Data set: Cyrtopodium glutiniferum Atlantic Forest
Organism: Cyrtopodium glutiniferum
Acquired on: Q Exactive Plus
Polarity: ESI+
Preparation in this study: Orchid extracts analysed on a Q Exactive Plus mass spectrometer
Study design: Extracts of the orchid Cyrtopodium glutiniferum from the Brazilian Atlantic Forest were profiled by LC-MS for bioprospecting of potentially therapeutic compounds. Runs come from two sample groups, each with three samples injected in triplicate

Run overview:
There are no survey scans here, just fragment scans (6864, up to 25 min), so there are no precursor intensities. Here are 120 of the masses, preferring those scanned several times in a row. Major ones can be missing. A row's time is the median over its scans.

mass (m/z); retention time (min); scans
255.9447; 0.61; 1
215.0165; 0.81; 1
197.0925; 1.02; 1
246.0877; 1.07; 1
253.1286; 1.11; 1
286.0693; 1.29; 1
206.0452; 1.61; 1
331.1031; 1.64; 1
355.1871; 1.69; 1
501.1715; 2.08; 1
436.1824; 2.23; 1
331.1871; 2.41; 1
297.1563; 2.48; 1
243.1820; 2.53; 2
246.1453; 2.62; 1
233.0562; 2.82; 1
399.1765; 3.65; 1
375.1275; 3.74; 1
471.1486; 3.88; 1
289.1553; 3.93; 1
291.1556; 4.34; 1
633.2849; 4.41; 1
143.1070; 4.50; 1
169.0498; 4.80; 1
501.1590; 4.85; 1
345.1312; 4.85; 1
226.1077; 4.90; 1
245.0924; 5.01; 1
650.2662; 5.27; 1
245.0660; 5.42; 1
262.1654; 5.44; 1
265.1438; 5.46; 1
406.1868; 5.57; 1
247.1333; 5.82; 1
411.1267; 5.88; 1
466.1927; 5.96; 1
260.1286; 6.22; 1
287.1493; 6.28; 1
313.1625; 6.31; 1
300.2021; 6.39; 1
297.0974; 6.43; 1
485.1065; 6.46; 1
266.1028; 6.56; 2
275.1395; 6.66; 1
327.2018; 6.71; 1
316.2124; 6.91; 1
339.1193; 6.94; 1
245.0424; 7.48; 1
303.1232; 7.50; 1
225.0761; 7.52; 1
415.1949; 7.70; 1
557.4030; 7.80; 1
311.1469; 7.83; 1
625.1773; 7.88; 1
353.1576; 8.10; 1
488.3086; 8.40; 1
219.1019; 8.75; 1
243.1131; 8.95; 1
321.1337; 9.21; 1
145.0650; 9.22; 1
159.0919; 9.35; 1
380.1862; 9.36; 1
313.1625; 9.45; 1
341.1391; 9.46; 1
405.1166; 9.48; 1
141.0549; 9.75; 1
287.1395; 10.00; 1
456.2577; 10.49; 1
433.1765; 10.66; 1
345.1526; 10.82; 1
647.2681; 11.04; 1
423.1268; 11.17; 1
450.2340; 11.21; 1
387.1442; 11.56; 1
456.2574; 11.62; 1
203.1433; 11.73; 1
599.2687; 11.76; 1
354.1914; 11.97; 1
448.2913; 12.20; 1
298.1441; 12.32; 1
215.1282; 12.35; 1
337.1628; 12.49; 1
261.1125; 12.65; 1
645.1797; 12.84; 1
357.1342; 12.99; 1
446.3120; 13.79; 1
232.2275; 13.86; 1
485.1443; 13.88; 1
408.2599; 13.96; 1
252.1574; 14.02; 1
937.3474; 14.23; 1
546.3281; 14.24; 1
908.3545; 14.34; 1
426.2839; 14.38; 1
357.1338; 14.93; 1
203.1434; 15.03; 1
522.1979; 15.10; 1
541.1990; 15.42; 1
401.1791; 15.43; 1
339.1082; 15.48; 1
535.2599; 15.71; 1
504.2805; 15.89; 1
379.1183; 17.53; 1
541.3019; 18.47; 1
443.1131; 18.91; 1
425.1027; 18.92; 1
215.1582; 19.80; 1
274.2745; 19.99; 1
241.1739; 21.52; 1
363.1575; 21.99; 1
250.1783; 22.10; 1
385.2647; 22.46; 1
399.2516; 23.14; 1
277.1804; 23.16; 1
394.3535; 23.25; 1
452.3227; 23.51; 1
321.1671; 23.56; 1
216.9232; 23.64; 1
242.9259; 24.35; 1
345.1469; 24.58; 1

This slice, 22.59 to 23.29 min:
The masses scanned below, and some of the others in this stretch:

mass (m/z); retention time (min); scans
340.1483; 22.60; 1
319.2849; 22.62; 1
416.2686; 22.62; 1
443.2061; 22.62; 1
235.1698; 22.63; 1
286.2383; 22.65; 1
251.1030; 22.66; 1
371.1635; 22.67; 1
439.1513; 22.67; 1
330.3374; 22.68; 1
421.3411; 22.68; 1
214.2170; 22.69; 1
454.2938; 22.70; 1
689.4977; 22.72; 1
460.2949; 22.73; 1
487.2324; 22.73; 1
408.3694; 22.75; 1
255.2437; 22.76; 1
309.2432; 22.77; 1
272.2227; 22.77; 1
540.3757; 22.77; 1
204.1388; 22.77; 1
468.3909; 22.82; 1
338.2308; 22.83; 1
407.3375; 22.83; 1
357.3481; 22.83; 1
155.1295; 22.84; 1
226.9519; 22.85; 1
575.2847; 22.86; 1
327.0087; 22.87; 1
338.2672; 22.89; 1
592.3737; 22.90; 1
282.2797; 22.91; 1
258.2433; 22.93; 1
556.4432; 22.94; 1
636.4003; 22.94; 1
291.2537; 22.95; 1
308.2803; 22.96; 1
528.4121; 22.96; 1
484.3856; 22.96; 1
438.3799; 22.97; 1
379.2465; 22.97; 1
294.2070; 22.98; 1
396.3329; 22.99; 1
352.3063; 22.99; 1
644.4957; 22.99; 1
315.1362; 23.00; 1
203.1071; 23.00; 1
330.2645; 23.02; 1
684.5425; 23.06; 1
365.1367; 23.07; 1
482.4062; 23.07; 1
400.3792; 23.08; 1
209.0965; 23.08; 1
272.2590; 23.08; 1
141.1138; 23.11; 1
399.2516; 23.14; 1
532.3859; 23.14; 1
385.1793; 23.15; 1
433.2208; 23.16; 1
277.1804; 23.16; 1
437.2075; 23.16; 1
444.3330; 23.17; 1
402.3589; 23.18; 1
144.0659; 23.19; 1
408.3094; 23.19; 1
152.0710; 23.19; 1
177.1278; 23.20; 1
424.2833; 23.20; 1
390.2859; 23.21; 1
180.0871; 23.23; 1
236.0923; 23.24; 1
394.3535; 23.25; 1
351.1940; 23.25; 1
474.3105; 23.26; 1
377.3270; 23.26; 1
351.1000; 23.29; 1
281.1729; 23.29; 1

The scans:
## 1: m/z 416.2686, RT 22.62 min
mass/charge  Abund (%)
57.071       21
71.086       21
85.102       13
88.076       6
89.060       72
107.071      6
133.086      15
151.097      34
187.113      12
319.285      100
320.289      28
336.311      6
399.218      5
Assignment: [M+NH4]+ of C18H38O7S; a weak lead is 2-[2-(2-dodecoxyethoxy)ethoxy]ethyl hydrogen sulfate, CCCCCCCCCCCCOCCOCCOCCOS(=O)(=O)O or something close to it.
Fragment ions:
- 57.071 C4H9+
- 71.086 C5H11+
- 85.102 C6H13+
- 89.060 C4H9O2+
- 107.071 C4H11O3+
- 133.086 C6H13O3+
- 151.097 C6H15O4+
- 187.113 C13H15O+
- 319.285 C18H39O4+ (H3NO3S lost)

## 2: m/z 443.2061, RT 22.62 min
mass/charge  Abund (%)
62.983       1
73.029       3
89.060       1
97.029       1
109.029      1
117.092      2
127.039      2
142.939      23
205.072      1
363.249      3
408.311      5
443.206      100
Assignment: Mass differences fit SO3 to 363.249. Small ions: 127.039 C6H7O3+, 117.092 C6H13O2+, 89.060 C4H9O2+, 73.029 C3H5O2+.

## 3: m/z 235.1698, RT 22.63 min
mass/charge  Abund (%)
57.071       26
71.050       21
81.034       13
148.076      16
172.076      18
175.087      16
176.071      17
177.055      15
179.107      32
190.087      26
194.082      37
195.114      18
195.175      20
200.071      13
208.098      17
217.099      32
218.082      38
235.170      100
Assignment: Best ion formula, uncertain: C15H23O2+.

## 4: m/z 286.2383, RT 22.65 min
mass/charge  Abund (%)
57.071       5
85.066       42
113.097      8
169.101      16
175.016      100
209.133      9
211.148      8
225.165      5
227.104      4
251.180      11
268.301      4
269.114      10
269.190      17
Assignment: Best ion formula, uncertain: C16H32NO3+. Much of the strong signal is not assigned to this ion.

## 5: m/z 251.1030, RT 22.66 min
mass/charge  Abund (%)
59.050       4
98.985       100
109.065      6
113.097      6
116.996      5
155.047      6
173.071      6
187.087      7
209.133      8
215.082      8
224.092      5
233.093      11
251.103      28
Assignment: Best ion formula, uncertain: C12H15N2O4+. Much of the strong signal is not assigned to this ion.

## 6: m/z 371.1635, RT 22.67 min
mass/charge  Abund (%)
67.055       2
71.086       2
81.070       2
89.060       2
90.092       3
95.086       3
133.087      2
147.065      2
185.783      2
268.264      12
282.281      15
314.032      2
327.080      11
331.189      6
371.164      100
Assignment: Small ions: 133.087 C6H13O3+, 95.086 C7H11+, 90.092 C4H12NO+, 89.060 C4H9O2+, 81.070 C6H9+.

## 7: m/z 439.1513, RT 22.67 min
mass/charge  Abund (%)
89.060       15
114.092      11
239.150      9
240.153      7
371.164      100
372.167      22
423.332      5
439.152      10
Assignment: Small ions: 114.092 C6H12NO+, 89.060 C4H9O2+.

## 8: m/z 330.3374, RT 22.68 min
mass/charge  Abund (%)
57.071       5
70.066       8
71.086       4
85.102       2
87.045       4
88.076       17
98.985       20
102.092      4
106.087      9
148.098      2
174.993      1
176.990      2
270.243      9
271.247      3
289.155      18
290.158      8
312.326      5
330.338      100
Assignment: The ion is C20H44NO2+.

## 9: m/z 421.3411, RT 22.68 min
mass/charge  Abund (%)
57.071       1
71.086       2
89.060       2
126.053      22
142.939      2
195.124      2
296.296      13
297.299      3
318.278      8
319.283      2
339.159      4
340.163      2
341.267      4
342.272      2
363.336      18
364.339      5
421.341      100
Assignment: [M+Na]+ of C23H46N2O3; a weak lead is pendecamaine, CCCCCCCCCCCCCCCC(=O)NCCC[N+](C)(C)CC(=O)[O-] or something close to it.
Fragment ions:
- 57.071 C4H9+
- 71.086 C5H11+
- 126.053 C4H9NNaO2+
- 296.296 C19H38NO+
- 318.278 C19H37NNaO+
- 363.336 C21H44N2NaO+ (C2H2O2 lost)
- 421.341 C23H46N2NaO3+ (precursor)

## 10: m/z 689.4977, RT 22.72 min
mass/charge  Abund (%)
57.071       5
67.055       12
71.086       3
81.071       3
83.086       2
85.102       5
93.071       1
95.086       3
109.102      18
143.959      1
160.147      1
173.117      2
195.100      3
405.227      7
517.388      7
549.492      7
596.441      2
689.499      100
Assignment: Best ion formula, uncertain: C39H70NaO8+.
Fragment ions:
- 57.071 C4H9+
- 67.055 C5H7+
- 71.086 C5H11+
- 81.071 C6H9+
- 83.086 C6H11+
- 85.102 C6H13+
- 93.071 C7H9+
- 95.086 C7H11+
- 109.102 C8H13+
- 195.100 C9H16NaO3+
- 405.227 C21H34NaO6+
- 517.388 C30H54NaO5+
- 689.499 C39H70NaO8+ (precursor)

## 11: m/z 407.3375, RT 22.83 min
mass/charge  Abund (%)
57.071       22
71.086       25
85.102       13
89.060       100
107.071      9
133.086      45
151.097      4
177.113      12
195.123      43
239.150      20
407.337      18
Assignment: [M+H]+ of C22H46O6; probably Laureth-5, CCCCCCCCCCCCOCCOCCOCCOCCOCCO or a near isomer.
Fragment ions:
- 57.071 C4H9+
- 71.086 C5H11+
- 85.102 C6H13+
- 107.071 C4H11O3+
- 151.097 C6H15O4+
- 195.123 C8H19O5+
- 239.150 C10H23O6+
- 407.337 C22H47O6+ (precursor)
Candidates for C22H46O6 [M+H]+, with the chance of each:
- Laureth-5, CCCCCCCCCCCCOCCOCCOCCOCCOCCO: 0.35
- CCCCCCCCC(C)CCOCCOCCOCCOCCOCCO: 0.04
- CCCCCCC(C)CCCCOCCOCCOCCOCCOCCO: 0.03
- other: 0.58

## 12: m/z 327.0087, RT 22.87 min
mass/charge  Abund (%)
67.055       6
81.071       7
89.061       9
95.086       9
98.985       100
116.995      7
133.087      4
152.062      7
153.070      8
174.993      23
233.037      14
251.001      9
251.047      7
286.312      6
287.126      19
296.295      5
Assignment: Formula C9H18Cl3O4P, ion [M+H]+. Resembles Tris(1-chloro-2-propyl)phosphate (CC(CCl)OP(=O)(OC(C)CCl)OC(C)CCl) but not peak for peak; possibly an isomer.

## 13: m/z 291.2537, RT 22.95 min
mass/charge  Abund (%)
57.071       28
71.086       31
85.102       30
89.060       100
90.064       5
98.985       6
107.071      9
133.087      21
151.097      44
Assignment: [M+H]+ of C16H34O4; a weak lead is 2-[2-(2-decoxyethoxy)ethoxy]ethanol, CCCCCCCCCCOCCOCCOCCO or something close to it.
Fragment ions:
- 57.071 C4H9+
- 71.086 C5H11+
- 85.102 C6H13+
- 107.071 C4H11O3+
- 151.097 C6H15O4+

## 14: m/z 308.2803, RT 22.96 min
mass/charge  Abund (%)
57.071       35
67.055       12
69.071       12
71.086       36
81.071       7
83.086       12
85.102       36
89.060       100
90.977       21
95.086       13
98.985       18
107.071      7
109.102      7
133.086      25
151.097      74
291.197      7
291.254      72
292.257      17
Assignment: Comes out with scan 13, and the two masses fit one molecule, C16H34O4, as [M+H]+ there and [M+NH4]+ here. That would make the ion C16H38NO4+.
Fragment ions:
- 57.071 C4H9+
- 67.055 C5H7+
- 69.071 C5H9+
- 71.086 C5H11+
- 81.071 C6H9+
- 83.086 C6H11+
- 85.102 C6H13+
- 95.086 C7H11+
- 107.071 C4H11O3+
- 109.102 C8H13+
- 151.097 C6H15O4+
- 291.254 C16H35O4+ (NH3 lost)
Candidates for C16H34O4 [M+NH4]+, with the chance of each:
- 2-[2-(2-decoxyethoxy)ethoxy]ethanol, CCCCCCCCCCOCCOCCOCCO: 0.49
- 2-[2-[2-(8-methylnonoxy)ethoxy]ethoxy]ethanol, CC(C)CCCCCCCOCCOCCOCCO: 0.14
- 2-[2-[2-(3-methylnonoxy)ethoxy]ethoxy]ethanol, CCCCCCC(C)CCOCCOCCOCCO: 0.06
- 2-[2-[2-(7-methylnonoxy)ethoxy]ethoxy]ethanol, CCC(C)CCCCCCOCCOCCOCCO: 0.04
- other: 0.27

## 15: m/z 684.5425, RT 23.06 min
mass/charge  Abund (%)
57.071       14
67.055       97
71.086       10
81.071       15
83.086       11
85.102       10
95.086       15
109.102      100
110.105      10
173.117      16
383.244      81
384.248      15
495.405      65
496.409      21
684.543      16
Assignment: Best ion formula, uncertain: C39H74NO8+.
Fragment ions:
- 57.071 C4H9+
- 67.055 C5H7+
- 71.086 C5H11+
- 81.071 C6H9+
- 83.086 C6H11+
- 85.102 C6H13+
- 95.086 C7H11+
- 109.102 C8H13+
- 173.117 C9H17O3+
- 383.244 C21H35O6+
- 684.543 C39H74NO8+ (precursor)

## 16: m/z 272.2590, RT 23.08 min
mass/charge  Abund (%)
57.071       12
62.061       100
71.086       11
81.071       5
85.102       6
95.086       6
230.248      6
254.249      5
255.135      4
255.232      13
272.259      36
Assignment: N-acylethanolamine; NAE 14:0; C16H33NO2; [M+H]+.
Fragment ions:
- 57.071 C4H9+
- 62.061 C2H8NO+
- 71.086 C5H11+
- 81.071 C6H9+
- 85.102 C6H13+
- 95.086 C7H11+
- 230.248 C14H32NO+ (C2H2O lost)
- 254.249 C16H32NO+ (H2O lost)
- 272.259 C16H34NO2+ (precursor)

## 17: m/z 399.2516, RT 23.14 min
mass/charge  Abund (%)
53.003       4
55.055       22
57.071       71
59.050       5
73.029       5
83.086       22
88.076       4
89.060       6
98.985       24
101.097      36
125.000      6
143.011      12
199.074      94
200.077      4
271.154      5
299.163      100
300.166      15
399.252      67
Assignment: Tri(butoxyethyl)phosphate, C18H39O7P, [M+H]+, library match (level 2). SMILES CCCCOCCOP(=O)(OCCOCCCC)OCCOCCCC.
Fragment ions:
- 55.055 C4H7+
- 57.071 C4H9+
- 59.050 C3H7O+
- 83.086 C6H11+
- 89.060 C4H9O2+
- 98.985 H4O4P+
- 101.097 C6H13O+
- 125.000 C2H6O4P+
- 143.011 C2H8O5P+
- 199.074 C6H16O5P+
- 299.163 C12H28O6P+
- 399.252 C18H40O7P+ (precursor)

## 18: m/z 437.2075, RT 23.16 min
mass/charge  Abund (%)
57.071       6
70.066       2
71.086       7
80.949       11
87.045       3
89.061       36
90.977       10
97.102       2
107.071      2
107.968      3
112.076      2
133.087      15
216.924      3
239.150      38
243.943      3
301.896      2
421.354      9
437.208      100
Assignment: Comes out with scan 17, and together they fit one molecule, C18H39O7P, as [M+H]+ there and [M+K]+ here. So this ion is probably C18H39KO7P+.

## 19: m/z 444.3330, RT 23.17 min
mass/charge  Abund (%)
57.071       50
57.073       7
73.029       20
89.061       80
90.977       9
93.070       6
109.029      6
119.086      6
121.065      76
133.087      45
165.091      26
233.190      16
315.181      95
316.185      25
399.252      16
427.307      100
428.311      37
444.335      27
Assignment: Tentatively CC(C)(C)CC(C)(C)c1ccc(OCCOCCOCCOCCOCCO)cc1 (C24H42O6, [M+NH4]+).
Fragment ions:
- 57.071 C4H9+
- 73.029 C3H5O2+
- 93.070 C7H9+
- 109.029 C6H5O2+
- 119.086 C9H11+
- 121.065 C8H9O+
- 165.091 C10H13O2+
- 233.190 C16H25O+
- 315.181 C16H27O6+
- 427.307 C24H43O6+ (NH3 lost)
- 444.335 C24H46NO6+ (precursor)
Candidates for C24H42O6 [M+NH4]+, with the chance of each:
- CC(C)(C)CC(C)(C)c1ccc(OCCOCCOCCOCCOCCO)cc1: 0.55
- other: 0.45

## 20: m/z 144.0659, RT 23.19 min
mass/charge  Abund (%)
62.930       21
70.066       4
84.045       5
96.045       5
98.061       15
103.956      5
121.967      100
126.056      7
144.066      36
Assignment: The ion is C6H10NO3+. May be an in-source fragment. Much of the strong signal is not assigned to this ion.

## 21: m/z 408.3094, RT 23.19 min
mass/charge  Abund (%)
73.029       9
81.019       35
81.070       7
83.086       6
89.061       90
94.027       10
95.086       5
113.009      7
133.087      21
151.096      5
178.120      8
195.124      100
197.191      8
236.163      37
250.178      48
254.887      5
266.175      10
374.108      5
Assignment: Best ion formula, uncertain: C22H43NNaO4+.
Fragment ions:
- 73.029 C3H5O2+
- 81.070 C6H9+
- 83.086 C6H11+
- 94.027 C3H5NNaO+
- 95.086 C7H11+
- 197.191 C13H25O+
- 236.163 C12H23NNaO2+
- 266.175 C13H25NNaO3+

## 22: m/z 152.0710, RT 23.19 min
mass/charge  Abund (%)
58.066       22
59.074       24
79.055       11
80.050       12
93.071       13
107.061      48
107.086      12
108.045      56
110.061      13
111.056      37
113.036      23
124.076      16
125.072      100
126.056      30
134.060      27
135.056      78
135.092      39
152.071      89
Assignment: The ion is C8H10NO2+.

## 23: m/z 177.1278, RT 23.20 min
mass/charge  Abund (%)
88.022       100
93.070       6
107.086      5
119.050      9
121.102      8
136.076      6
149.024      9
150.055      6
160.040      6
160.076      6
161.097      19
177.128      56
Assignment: Best ion formula, uncertain: C12H17O+.

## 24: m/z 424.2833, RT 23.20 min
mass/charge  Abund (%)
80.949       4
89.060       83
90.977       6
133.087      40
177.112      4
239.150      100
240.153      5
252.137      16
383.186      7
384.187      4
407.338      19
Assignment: Candidate ion formulas, none certain: C20H43NO6P+ 0.61. Top candidate: [M+H]+ of C20H42NO6P. If C20H43NO6P+: fragment formulas: 252.137 C10H23NO4P+, 133.087 C6H13O3+, 89.060 C4H9O2+.

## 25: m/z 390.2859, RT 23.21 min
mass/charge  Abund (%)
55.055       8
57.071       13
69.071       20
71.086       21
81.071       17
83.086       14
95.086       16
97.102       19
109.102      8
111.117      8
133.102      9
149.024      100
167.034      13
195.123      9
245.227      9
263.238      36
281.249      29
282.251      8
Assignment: Best ion formula, uncertain: C20H40NO6+. The call may need more than this one scan.
Fragment ions:
- 55.055 C4H7+
- 57.071 C4H9+
- 69.071 C5H9+
- 71.086 C5H11+
- 81.071 C6H9+
- 83.086 C6H11+
- 95.086 C7H11+
- 97.102 C7H13+
- 109.102 C8H13+
- 111.117 C8H15+
- 133.102 C10H13+
- 149.024 C8H5O3+
- 167.034 C8H7O4+
- 195.123 C8H19O5+
- 245.227 C18H29+
- 263.238 C18H31O+
- 281.249 C18H33O2+

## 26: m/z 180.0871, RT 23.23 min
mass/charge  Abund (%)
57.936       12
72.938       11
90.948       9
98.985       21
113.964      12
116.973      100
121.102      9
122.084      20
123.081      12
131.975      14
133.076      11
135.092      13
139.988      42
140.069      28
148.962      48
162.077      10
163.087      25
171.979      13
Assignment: Best ion formula, uncertain: C6H14NO5+. Much of the strong signal is not assigned to this ion.

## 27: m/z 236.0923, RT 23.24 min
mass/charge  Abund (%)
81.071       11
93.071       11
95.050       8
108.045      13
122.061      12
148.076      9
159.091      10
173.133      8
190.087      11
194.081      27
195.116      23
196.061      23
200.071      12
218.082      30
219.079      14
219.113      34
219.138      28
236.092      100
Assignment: The ion is C12H14NO4+.
Fragment ions:
- 81.071 C6H9+
- 93.071 C7H9+
- 95.050 C6H7O+
- 108.045 C6H6NO+
- 122.061 C7H8NO+
- 148.076 C9H10NO+ (C3H4O3 lost)
- 190.087 C11H12NO2+ (CH2O2 lost)
- 194.081 C10H12NO3+ (C2H2O lost)
- 196.061 C9H10NO4+ (C3H4 lost)
- 200.071 C12H10NO2+ (2 H2O lost)
- 218.082 C12H12NO3+ (H2O lost)
- 236.092 C12H14NO4+ (precursor)

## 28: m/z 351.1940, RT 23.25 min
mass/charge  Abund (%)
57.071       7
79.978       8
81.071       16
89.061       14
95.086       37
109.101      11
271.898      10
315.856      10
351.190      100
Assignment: Best ion formula, uncertain: C18H32KO4+. This ion alone may not settle the call.
Fragment ions:
- 57.071 C4H9+
- 81.071 C6H9+
- 95.086 C7H11+
- 109.101 C8H13+

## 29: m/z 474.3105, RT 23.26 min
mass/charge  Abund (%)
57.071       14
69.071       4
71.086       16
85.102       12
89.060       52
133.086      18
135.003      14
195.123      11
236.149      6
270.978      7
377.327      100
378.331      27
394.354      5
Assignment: [M+NH4]+ of C21H44O8S; a weak lead is CCCCCCCCCCCCCOCCOCCOCCOCCOS(=O)(=O)O or something close to it.
Fragment ions:
- 57.071 C4H9+
- 69.071 C5H9+
- 71.086 C5H11+
- 85.102 C6H13+
- 89.060 C4H9O2+
- 133.086 C6H13O3+
- 195.123 C8H19O5+
- 377.327 C21H45O5+ (H3NO3S lost)

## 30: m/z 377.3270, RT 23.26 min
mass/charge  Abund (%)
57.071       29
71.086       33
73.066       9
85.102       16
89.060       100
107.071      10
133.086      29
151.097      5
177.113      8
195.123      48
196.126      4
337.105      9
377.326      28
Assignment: The ion is C21H45O5+. Likely class: Organooxygen compounds.
Fragment ions:
- 57.071 C4H9+
- 71.086 C5H11+
- 73.066 C4H9O+
- 85.102 C6H13+
- 107.071 C4H11O3+
- 151.097 C6H15O4+
- 195.123 C8H19O5+
- 377.326 C21H45O5+ (precursor)

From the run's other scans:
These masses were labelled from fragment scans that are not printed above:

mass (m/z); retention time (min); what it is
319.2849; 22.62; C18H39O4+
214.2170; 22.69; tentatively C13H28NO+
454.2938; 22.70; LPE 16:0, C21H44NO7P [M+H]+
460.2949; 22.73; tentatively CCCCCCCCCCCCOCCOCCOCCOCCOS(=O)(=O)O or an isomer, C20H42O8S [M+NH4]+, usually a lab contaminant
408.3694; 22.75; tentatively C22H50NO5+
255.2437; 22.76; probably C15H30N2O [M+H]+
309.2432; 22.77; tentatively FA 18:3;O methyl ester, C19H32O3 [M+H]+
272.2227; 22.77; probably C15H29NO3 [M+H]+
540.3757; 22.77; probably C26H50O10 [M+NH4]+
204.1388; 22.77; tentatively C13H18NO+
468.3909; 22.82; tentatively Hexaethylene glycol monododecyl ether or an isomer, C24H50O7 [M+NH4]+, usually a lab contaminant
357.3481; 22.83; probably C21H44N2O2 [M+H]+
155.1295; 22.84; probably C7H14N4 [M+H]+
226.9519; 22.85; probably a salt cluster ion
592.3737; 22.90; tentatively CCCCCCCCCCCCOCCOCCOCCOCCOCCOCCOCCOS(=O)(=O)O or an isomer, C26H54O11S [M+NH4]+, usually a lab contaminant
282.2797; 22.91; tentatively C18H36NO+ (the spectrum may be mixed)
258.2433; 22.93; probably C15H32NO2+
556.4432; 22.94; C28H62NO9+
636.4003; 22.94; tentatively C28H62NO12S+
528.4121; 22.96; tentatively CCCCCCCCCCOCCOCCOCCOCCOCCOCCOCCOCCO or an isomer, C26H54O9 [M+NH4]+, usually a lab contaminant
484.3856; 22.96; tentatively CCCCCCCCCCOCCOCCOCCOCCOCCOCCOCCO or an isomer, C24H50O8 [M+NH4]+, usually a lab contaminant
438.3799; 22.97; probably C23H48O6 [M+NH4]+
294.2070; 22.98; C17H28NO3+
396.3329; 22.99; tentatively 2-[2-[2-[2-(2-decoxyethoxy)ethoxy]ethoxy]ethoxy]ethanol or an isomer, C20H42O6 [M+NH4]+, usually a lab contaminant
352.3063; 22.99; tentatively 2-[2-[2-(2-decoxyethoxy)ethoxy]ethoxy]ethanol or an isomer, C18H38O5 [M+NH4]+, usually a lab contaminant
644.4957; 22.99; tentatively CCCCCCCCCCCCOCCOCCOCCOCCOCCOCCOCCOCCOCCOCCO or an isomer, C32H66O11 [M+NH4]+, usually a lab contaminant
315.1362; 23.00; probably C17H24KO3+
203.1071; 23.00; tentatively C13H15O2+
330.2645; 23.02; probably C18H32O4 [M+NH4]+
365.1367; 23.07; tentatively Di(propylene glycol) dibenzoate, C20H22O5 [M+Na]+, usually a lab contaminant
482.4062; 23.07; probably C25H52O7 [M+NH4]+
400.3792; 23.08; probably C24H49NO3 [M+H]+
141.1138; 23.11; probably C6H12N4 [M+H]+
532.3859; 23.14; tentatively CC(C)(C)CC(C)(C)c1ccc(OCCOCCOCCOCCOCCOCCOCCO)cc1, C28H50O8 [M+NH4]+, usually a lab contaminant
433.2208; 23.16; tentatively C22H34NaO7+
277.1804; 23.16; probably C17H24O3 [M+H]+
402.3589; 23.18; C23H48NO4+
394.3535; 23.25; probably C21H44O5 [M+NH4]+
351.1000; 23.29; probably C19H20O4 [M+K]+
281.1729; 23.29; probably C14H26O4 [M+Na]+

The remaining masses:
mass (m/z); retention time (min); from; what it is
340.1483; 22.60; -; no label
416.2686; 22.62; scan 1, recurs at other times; tentatively 2-[2-(2-dodecoxyethoxy)ethoxy]ethyl hydrogen sulfate or an isomer, C18H38O7S [M+NH4]+, usually a lab contaminant (perhaps background, or a peak's tail)
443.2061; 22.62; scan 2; no label
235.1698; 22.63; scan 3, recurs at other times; tentatively C15H23O2+ (perhaps background, or a peak's tail)
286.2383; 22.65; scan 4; tentatively C16H32NO3+ (the spectrum may be mixed)
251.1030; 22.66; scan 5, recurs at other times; tentatively C12H15N2O4+ (the spectrum may be mixed) (perhaps background, or a peak's tail)
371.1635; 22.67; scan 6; no label
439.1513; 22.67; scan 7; no label
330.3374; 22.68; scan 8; probably C20H44NO2+
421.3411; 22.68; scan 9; tentatively pendecamaine or an isomer, C23H46N2O3 [M+Na]+, usually a lab contaminant
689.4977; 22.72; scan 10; tentatively C39H70NaO8+
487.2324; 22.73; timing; probably [M+2Na-H]+ of the molecule that gives 460.2949 (tentatively CCCCCCCCCCCCOCCOCCOCCOCCOS(=O)(=O)O or an isomer), usually a lab contaminant
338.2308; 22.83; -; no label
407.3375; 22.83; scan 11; likely Laureth-5 or an isomer, C22H46O6 [M+H]+, usually a lab contaminant
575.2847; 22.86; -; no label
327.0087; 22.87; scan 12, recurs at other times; tentatively Tris(1-chloro-2-propyl)phosphate or an isomer, C9H18Cl3O4P [M+H]+, usually a lab contaminant (perhaps background, or a peak's tail)
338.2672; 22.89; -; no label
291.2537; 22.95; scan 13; tentatively 2-[2-(2-decoxyethoxy)ethoxy]ethanol or an isomer, C16H34O4 [M+H]+, usually a lab contaminant
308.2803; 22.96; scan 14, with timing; probably [M+NH4]+ of the molecule that gives 291.2537 (tentatively 2-[2-(2-decoxyethoxy)ethoxy]ethanol or an isomer), usually a lab contaminant
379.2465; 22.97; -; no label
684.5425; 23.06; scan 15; tentatively C39H74NO8+
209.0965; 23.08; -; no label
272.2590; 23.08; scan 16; NAE 14:0, C16H33NO2 [M+H]+
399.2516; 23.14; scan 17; putatively Tri(butoxyethyl)phosphate, C18H39O7P [M+H]+, usually a lab contaminant
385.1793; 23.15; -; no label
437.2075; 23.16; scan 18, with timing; probably [M+K]+ of the molecule that gives 399.2516 (putatively Tri(butoxyethyl)phosphate), usually a lab contaminant
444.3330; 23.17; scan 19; tentatively CC(C)(C)CC(C)(C)c1ccc(OCCOCCOCCOCCOCCO)cc1, C24H42O6 [M+NH4]+, usually a lab contaminant
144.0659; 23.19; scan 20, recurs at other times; probably C6H10NO3+ (the spectrum may be mixed) (perhaps background, or a peak's tail)
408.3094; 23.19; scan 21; tentatively C22H43NNaO4+
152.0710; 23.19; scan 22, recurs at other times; probably C8H10NO2+ (perhaps background, or a peak's tail)
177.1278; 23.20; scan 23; tentatively C12H17O+
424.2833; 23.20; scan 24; no label
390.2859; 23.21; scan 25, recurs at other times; tentatively C20H40NO6+ (perhaps background, or a peak's tail)
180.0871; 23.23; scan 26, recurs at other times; tentatively C6H14NO5+ (the spectrum may be mixed) (perhaps background, or a peak's tail)
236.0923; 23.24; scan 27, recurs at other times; C12H14NO4+ (perhaps background, or a peak's tail)
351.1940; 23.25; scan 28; tentatively C18H32KO4+
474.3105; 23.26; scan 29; tentatively CCCCCCCCCCCCCOCCOCCOCCOCCOS(=O)(=O)O or an isomer, C21H44O8S [M+NH4]+, usually a lab contaminant
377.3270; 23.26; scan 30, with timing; probably [M+H]+ of the molecule that gives 394.3535 (C21H44O5)

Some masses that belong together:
- At 22.73 min, 2 masses probably come from one molecule, tentatively CCCCCCCCCCCCOCCOCCOCCOCCOS(=O)(=O)O or an isomer (C20H42O8S), usually a lab contaminant: 460.2949 [M+NH4]+ and 487.2324 [M+2Na-H]+.
- At 22.95 min, 2 masses probably come from one molecule, tentatively 2-[2-(2-decoxyethoxy)ethoxy]ethanol or an isomer (C16H34O4), usually a lab contaminant: 291.2537 [M+H]+ and 308.2803 [M+NH4]+.
- At 23.14 min, 2 masses probably come from one molecule, putatively Tri(butoxyethyl)phosphate (C18H39O7P), usually a lab contaminant: 399.2516 [M+H]+ and 437.2075 [M+K]+.
- At 23.25 min, 2 masses probably come from one molecule, C21H44O5: 394.3535 [M+NH4]+ and 377.3270 [M+H]+.